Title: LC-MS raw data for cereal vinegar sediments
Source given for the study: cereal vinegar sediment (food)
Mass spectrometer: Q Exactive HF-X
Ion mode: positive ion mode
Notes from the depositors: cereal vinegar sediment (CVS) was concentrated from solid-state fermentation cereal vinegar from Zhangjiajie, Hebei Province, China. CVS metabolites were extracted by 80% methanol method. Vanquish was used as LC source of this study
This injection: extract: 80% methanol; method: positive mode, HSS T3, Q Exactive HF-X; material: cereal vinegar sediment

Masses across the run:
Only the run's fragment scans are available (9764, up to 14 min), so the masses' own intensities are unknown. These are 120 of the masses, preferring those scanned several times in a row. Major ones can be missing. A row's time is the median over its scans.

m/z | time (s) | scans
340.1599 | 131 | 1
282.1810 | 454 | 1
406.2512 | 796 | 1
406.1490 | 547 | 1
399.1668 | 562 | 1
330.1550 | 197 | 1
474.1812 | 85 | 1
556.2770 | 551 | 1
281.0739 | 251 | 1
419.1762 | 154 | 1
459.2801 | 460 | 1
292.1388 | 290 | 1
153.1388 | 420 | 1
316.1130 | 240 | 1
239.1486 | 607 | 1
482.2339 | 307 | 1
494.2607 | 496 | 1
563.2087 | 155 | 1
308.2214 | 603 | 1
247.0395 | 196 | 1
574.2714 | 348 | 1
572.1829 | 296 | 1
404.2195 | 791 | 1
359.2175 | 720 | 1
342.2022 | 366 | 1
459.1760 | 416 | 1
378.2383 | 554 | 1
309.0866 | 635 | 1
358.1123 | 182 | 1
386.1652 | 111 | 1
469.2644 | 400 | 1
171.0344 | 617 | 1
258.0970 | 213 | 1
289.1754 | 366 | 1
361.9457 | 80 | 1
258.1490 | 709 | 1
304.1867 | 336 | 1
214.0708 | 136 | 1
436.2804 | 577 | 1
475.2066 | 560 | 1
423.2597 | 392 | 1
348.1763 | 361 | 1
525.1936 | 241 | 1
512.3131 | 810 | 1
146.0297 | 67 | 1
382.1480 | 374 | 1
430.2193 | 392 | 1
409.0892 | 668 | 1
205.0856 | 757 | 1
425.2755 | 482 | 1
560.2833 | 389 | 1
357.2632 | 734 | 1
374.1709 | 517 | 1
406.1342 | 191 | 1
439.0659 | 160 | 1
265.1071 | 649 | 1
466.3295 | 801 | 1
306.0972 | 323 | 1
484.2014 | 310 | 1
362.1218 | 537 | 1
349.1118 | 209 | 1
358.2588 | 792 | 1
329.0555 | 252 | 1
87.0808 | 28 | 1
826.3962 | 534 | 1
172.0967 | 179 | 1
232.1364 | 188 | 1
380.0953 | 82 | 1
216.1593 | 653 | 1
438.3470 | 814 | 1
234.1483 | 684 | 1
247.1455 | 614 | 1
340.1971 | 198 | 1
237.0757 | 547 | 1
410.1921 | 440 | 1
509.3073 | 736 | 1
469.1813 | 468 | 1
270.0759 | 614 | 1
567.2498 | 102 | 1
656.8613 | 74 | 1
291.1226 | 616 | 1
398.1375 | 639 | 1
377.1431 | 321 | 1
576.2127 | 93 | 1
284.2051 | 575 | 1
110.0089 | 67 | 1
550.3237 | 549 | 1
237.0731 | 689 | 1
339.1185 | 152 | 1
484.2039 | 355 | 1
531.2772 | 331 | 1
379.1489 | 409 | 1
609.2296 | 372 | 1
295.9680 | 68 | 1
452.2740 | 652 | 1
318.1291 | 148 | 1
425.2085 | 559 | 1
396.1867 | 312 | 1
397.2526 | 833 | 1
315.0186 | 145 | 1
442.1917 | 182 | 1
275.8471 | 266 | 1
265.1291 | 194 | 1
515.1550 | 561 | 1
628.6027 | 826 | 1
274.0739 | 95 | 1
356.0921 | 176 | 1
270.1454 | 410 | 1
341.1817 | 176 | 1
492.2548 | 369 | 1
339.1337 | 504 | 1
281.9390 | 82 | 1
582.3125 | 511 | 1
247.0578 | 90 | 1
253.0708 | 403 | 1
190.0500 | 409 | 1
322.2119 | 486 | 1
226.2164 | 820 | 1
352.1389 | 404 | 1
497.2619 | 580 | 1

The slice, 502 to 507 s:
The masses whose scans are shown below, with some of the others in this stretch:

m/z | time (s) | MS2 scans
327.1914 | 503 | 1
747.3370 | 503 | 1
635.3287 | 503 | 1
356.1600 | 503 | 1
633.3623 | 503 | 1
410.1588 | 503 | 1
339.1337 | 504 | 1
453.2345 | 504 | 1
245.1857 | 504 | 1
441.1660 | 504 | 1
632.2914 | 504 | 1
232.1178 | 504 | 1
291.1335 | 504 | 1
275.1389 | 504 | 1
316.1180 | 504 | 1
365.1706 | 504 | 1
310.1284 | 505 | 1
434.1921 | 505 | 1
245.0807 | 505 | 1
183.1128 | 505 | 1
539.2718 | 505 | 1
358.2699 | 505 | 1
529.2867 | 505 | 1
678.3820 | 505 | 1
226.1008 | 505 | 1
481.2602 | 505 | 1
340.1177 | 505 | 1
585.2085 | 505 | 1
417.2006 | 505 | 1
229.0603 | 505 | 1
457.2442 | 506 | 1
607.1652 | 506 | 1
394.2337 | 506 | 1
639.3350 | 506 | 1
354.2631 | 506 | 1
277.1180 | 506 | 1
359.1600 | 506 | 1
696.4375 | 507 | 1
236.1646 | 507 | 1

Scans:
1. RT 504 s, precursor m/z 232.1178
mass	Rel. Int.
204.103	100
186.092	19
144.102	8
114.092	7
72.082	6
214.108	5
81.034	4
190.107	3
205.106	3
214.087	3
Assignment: Best ion formula, uncertain: C10H18NO5+. The call may need more than this one scan. Much of the strong signal is not assigned to this ion.

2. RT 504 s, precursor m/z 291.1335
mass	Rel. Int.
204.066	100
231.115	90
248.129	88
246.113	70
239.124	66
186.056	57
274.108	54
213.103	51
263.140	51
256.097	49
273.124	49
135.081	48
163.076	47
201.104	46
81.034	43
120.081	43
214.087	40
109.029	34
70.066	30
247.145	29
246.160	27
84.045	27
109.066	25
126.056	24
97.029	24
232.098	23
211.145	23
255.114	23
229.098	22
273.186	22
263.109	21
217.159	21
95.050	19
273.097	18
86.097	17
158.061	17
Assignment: Ion formula C15H19N2O4+; adduct and structure open.
Peak assignments:
  273.124 C15H17N2O3+ (H2O lost)
  263.140 C14H19N2O3+ (CO lost)
  256.097 C15H14NO3+ (H2O + NH3 lost)
  255.114 C15H15N2O2+ (2 H2O lost)
  248.129 C14H18NO3+ (HNCO lost)
  247.145 C14H19N2O2+ (CO2 lost)
  246.113 C14H16NO3+ (CH3NO lost)
  232.098 C13H14NO3+ (C2H5NO lost)
  231.115 C13H15N2O2+ (C2H4O2 lost)
  229.098 C13H13N2O2+ (C2H6O2 lost)
  214.087 C13H12NO2+ (C2H7NO2 lost)
  213.103 C13H13N2O+ (C2H6O3 lost)
  204.066 C11H10NO3+ (C4H9NO lost)
  201.104 C12H13N2O+ (C3H6O3 lost)
  186.056 C11H8NO2+
  163.076 C10H11O2+
  158.061 C10H8NO+
  135.081 C9H11O+
  126.056 C6H8NO2+
  120.081 C8H10N+
  109.066 C7H9O+
  109.029 C6H5O2+
  97.029 C5H5O2+
  95.050 C6H7O+
  86.097 C5H12N+
  84.045 C4H6NO+
  81.034 C5H5O+
  70.066 C4H8N+

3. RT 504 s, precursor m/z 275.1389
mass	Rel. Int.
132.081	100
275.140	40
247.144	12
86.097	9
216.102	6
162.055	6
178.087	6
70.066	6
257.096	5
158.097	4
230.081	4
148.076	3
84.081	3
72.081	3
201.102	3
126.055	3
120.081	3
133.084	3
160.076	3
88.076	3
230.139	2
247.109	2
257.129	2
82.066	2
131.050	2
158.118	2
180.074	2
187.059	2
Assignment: Ion formula C15H19N2O3+; adduct and structure open.
Peak assignments:
  275.140 C15H19N2O3+ precursor
  216.102 C13H14NO2+ (C2H5NO lost)
  178.087 C10H12NO2+ (C5H7NO lost)
  162.055 C9H8NO2+
  132.081 C9H10N+
  86.097 C5H12N+
  70.066 C4H8N+

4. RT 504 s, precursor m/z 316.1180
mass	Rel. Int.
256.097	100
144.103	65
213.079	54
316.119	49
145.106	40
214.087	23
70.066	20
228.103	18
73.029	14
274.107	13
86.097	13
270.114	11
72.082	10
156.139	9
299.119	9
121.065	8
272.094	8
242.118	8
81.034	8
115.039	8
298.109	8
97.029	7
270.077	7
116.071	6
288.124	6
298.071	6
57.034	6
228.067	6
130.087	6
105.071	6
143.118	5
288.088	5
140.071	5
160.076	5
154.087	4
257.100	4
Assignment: Ion formula C17H18NO5+; adduct and structure open.
Peak assignments:
  316.119 C17H18NO5+ precursor
  298.109 C17H16NO4+ (H2O lost)
  288.124 C16H18NO4+ (CO lost)
  288.088 C15H14NO5+ (C2H4 lost)
  270.114 C16H16NO3+ (CH2O2 lost)
  270.077 C15H12NO4+ (C2H6O lost)
  256.097 C15H14NO3+ (C2H4O2 lost)
  242.118 C15H16NO2+ (C2H2O3 lost)
  228.103 C14H14NO2+ (C3H4O3 lost)
  228.067 C13H10NO3+ (C4H8O2 lost)
  214.087 C13H12NO2+
  213.079 C13H11NO2+•
  160.076 C10H10NO+
  154.087 C8H12NO2+
  140.071 C7H10NO2+
  130.087 C6H12NO2+
  121.065 C8H9O+
  116.071 C5H10NO2+
  115.039 C5H7O3+
  105.071 C8H9+
  97.029 C5H5O2+
  86.097 C5H12N+
  81.034 C5H5O+
  73.029 C3H5O2+
  72.082 C4H10N+
  70.066 C4H8N+
  57.034 C3H5O+

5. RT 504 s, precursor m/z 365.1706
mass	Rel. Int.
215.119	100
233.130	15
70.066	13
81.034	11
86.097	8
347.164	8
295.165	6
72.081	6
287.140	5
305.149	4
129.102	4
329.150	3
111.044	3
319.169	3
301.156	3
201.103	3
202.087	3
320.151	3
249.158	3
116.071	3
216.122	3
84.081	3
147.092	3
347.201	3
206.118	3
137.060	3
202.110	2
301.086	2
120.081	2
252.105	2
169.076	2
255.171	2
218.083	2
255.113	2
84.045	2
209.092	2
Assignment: Ion formula C18H25N2O6+; adduct and structure open.
Peak assignments:
  287.140 C16H19N2O3+ (C2H6O3 lost)
  233.130 C13H17N2O2+
  215.119 C13H15N2O+
  86.097 C5H12N+
  81.034 C5H5O+
  72.081 C4H10N+
  70.066 C4H8N+

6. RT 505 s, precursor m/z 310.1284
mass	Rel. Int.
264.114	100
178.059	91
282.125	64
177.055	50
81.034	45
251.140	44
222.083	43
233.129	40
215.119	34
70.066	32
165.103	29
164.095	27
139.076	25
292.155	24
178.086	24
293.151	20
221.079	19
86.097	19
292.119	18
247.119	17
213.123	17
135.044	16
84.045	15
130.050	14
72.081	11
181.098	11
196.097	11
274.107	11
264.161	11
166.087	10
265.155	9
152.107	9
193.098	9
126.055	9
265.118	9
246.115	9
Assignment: Mass differences fit H2O to 292.119. By mass alone: 165.103 C9H13N2O+, 152.107 C9H14NO+, 130.050 C5H8NO3+, 126.055 C6H8NO2+, 86.097 C5H12N+, 84.045 C4H6NO+, 81.034 C5H5O+, 72.081 C4H10N+, 70.066 C4H8N+.

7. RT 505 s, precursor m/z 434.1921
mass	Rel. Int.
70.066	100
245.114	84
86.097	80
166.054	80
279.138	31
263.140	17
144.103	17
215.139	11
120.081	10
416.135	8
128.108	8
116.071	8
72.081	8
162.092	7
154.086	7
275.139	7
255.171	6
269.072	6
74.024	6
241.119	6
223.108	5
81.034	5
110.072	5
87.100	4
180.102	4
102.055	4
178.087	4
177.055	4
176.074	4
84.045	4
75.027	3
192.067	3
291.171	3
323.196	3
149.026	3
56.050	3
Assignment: Tentative formulas, best first: C21H28N3O7+, score 0.69. Top candidate: [M+H]+ of C21H27N3O7. If C21H28N3O7+: assigned product ions: 263.140 C14H19N2O3+, 255.171 C13H23N2O3+, 245.114 C10H17N2O5+, 241.119 C11H17N2O4+, 215.139 C10H19N2O3+, 180.102 C10H14NO2+, 162.092 C10H12NO+, 154.086 C8H12NO2+, 144.103 C7H14NO2+, 128.108 C7H14NO+, 120.081 C8H10N+, 116.071 C5H10NO2+, 110.072 C5H8N3+, 102.055 C4H8NO2+, 86.097 C5H12N+, 81.034 C5H5O+, 74.024 C2H4NO2+, 72.081 C4H10N+, 70.066 C4H8N+.

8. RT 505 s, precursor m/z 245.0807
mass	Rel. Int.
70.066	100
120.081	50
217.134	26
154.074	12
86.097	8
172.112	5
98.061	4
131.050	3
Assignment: By mass alone: 86.097 C5H12N+, 70.066 C4H8N+.

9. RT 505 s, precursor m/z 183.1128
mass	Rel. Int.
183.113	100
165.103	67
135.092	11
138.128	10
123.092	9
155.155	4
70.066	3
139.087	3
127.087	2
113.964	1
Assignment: Ion formula C9H15N2O2+; adduct and structure open.
Peak assignments:
  183.113 C9H15N2O2+ precursor
  165.103 C9H13N2O+ (H2O lost)
  139.087 C7H11N2O+ (C2H4O lost)
  135.092 C8H11N2+ (CH4O2 lost)
  123.092 C7H11N2+ (C2H4O2 lost)
  70.066 C4H8N+

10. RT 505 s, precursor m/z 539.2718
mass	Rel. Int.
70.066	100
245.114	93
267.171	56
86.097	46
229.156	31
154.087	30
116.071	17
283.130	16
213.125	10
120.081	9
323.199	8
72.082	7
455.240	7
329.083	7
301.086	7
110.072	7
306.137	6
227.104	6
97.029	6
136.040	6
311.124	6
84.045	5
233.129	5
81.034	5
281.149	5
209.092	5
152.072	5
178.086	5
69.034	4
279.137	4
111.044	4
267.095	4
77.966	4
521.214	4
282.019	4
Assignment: By mass alone: 154.087 C8H12NO2+, 120.081 C8H10N+, 116.071 C5H10NO2+, 97.029 C5H5O2+, 86.097 C5H12N+, 84.045 C4H6NO+, 81.034 C5H5O+, 70.066 C4H8N+.

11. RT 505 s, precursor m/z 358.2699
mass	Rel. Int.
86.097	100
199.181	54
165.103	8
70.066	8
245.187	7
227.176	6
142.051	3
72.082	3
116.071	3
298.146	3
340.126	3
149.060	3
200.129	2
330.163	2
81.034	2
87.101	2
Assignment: Ion C18H36N3O4+, likely [M+H]+ of C18H35N3O4; structure open.
Possible structures for C18H35N3O4 [M+H]+ (probability):
  Leu-leu-leu, CC(C)CC(N)C(=O)NC(CC(C)C)C(=O)NC(CC(C)C)C(=O)O (0.15)
  Ile-Ile-Ile, CCC(C)C(N)C(=O)NC(C(=O)NC(C(=O)O)C(C)CC)C(C)CC (0.04)
  other (0.81)
Peak assignments:
  245.187 C12H25N2O3+
  227.176 C12H23N2O2+
  199.181 C11H23N2O+
  165.103 C9H13N2O+
  86.097 C5H12N+
  70.066 C4H8N+

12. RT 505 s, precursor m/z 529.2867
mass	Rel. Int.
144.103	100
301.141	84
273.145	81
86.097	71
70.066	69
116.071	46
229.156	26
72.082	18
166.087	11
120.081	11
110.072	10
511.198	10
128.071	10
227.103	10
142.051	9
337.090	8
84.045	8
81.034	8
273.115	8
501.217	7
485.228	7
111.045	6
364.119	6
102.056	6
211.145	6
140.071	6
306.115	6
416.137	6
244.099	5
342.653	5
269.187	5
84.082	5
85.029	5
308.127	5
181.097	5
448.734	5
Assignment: Tentative formulas, best first: C24H41N4O9+, score 0.18. By mass alone: 144.103 C7H14NO2+, 142.051 C6H8NO3+, 140.071 C7H10NO2+, 128.071 C6H10NO2+, 120.081 C8H10N+, 116.071 C5H10NO2+, 111.045 C6H7O2+, 110.072 C5H8N3+, 102.056 C4H8NO2+, 86.097 C5H12N+, 84.082 C5H10N+, 84.045 C4H6NO+, 72.082 C4H10N+, 70.066 C4H8N+.

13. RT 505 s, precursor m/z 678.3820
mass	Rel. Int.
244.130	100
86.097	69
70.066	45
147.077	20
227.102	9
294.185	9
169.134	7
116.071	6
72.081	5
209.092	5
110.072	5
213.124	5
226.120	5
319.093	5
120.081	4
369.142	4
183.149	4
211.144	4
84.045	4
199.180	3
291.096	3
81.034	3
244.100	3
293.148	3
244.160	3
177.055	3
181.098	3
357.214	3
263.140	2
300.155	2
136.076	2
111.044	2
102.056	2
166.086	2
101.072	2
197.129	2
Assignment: By mass alone: 169.134 C9H17N2O+, 147.077 C5H11N2O3+, 116.071 C5H10NO2+, 86.097 C5H12N+, 72.081 C4H10N+, 70.066 C4H8N+.

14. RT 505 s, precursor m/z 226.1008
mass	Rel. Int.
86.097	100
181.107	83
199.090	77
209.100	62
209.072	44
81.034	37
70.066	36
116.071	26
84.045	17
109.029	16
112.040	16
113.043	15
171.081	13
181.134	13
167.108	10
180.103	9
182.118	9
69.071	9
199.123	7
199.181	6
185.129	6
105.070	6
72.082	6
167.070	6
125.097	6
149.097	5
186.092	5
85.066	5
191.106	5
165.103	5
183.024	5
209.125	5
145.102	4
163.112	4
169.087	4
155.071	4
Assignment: Best ion formula, uncertain: C10H16N3OS+.

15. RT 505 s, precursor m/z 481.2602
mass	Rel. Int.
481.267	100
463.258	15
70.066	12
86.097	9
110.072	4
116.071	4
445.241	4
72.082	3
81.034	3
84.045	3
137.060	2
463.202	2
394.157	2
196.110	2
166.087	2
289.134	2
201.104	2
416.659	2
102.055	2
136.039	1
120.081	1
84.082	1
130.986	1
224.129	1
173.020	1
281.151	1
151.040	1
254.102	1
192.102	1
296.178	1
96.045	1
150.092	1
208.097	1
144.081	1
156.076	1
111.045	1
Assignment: Mass differences fit 2 H2O to 445.241. By mass alone: 150.092 C9H12NO+, 144.081 C10H10N+, 120.081 C8H10N+, 116.071 C5H10NO2+, 111.045 C6H7O2+, 110.072 C5H8N3+, 102.055 C4H8NO2+, 96.045 C5H6NO+, 84.045 C4H6NO+, 81.034 C5H5O+, 72.082 C4H10N+, 70.066 C4H8N+.

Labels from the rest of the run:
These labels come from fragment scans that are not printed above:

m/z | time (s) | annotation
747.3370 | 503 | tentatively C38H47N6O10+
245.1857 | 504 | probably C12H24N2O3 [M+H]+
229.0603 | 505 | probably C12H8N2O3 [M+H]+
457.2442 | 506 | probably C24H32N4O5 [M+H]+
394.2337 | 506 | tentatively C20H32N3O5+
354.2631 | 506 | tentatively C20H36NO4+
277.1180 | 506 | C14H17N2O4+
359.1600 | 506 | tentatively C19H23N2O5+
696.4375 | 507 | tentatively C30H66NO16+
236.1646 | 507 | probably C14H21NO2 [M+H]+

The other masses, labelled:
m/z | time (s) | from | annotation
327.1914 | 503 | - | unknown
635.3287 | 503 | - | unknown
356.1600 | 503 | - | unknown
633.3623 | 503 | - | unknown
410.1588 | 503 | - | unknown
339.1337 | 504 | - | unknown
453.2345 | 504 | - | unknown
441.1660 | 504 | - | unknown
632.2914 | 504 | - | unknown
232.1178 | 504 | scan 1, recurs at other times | tentatively C10H18NO5+ (the spectrum may be mixed) (perhaps background, or a peak's tail)
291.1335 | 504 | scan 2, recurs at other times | C15H19N2O4+ (perhaps background, or a peak's tail)
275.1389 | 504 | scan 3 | C15H19N2O3+
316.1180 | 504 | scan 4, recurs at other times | C17H18NO5+ (perhaps background, or a peak's tail)
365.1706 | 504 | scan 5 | C18H25N2O6+
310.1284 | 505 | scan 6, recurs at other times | unknown (perhaps background, or a peak's tail)
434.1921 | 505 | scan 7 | unknown
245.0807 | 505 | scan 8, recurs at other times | unknown (perhaps background, or a peak's tail)
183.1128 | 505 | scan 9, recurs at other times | C9H15N2O2+ (perhaps background, or a peak's tail)
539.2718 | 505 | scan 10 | unknown
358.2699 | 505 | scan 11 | probably C18H35N3O4 [M+H]+
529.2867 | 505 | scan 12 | unknown
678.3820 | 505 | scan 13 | unknown
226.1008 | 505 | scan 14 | tentatively C10H16N3OS+
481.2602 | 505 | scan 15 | unknown
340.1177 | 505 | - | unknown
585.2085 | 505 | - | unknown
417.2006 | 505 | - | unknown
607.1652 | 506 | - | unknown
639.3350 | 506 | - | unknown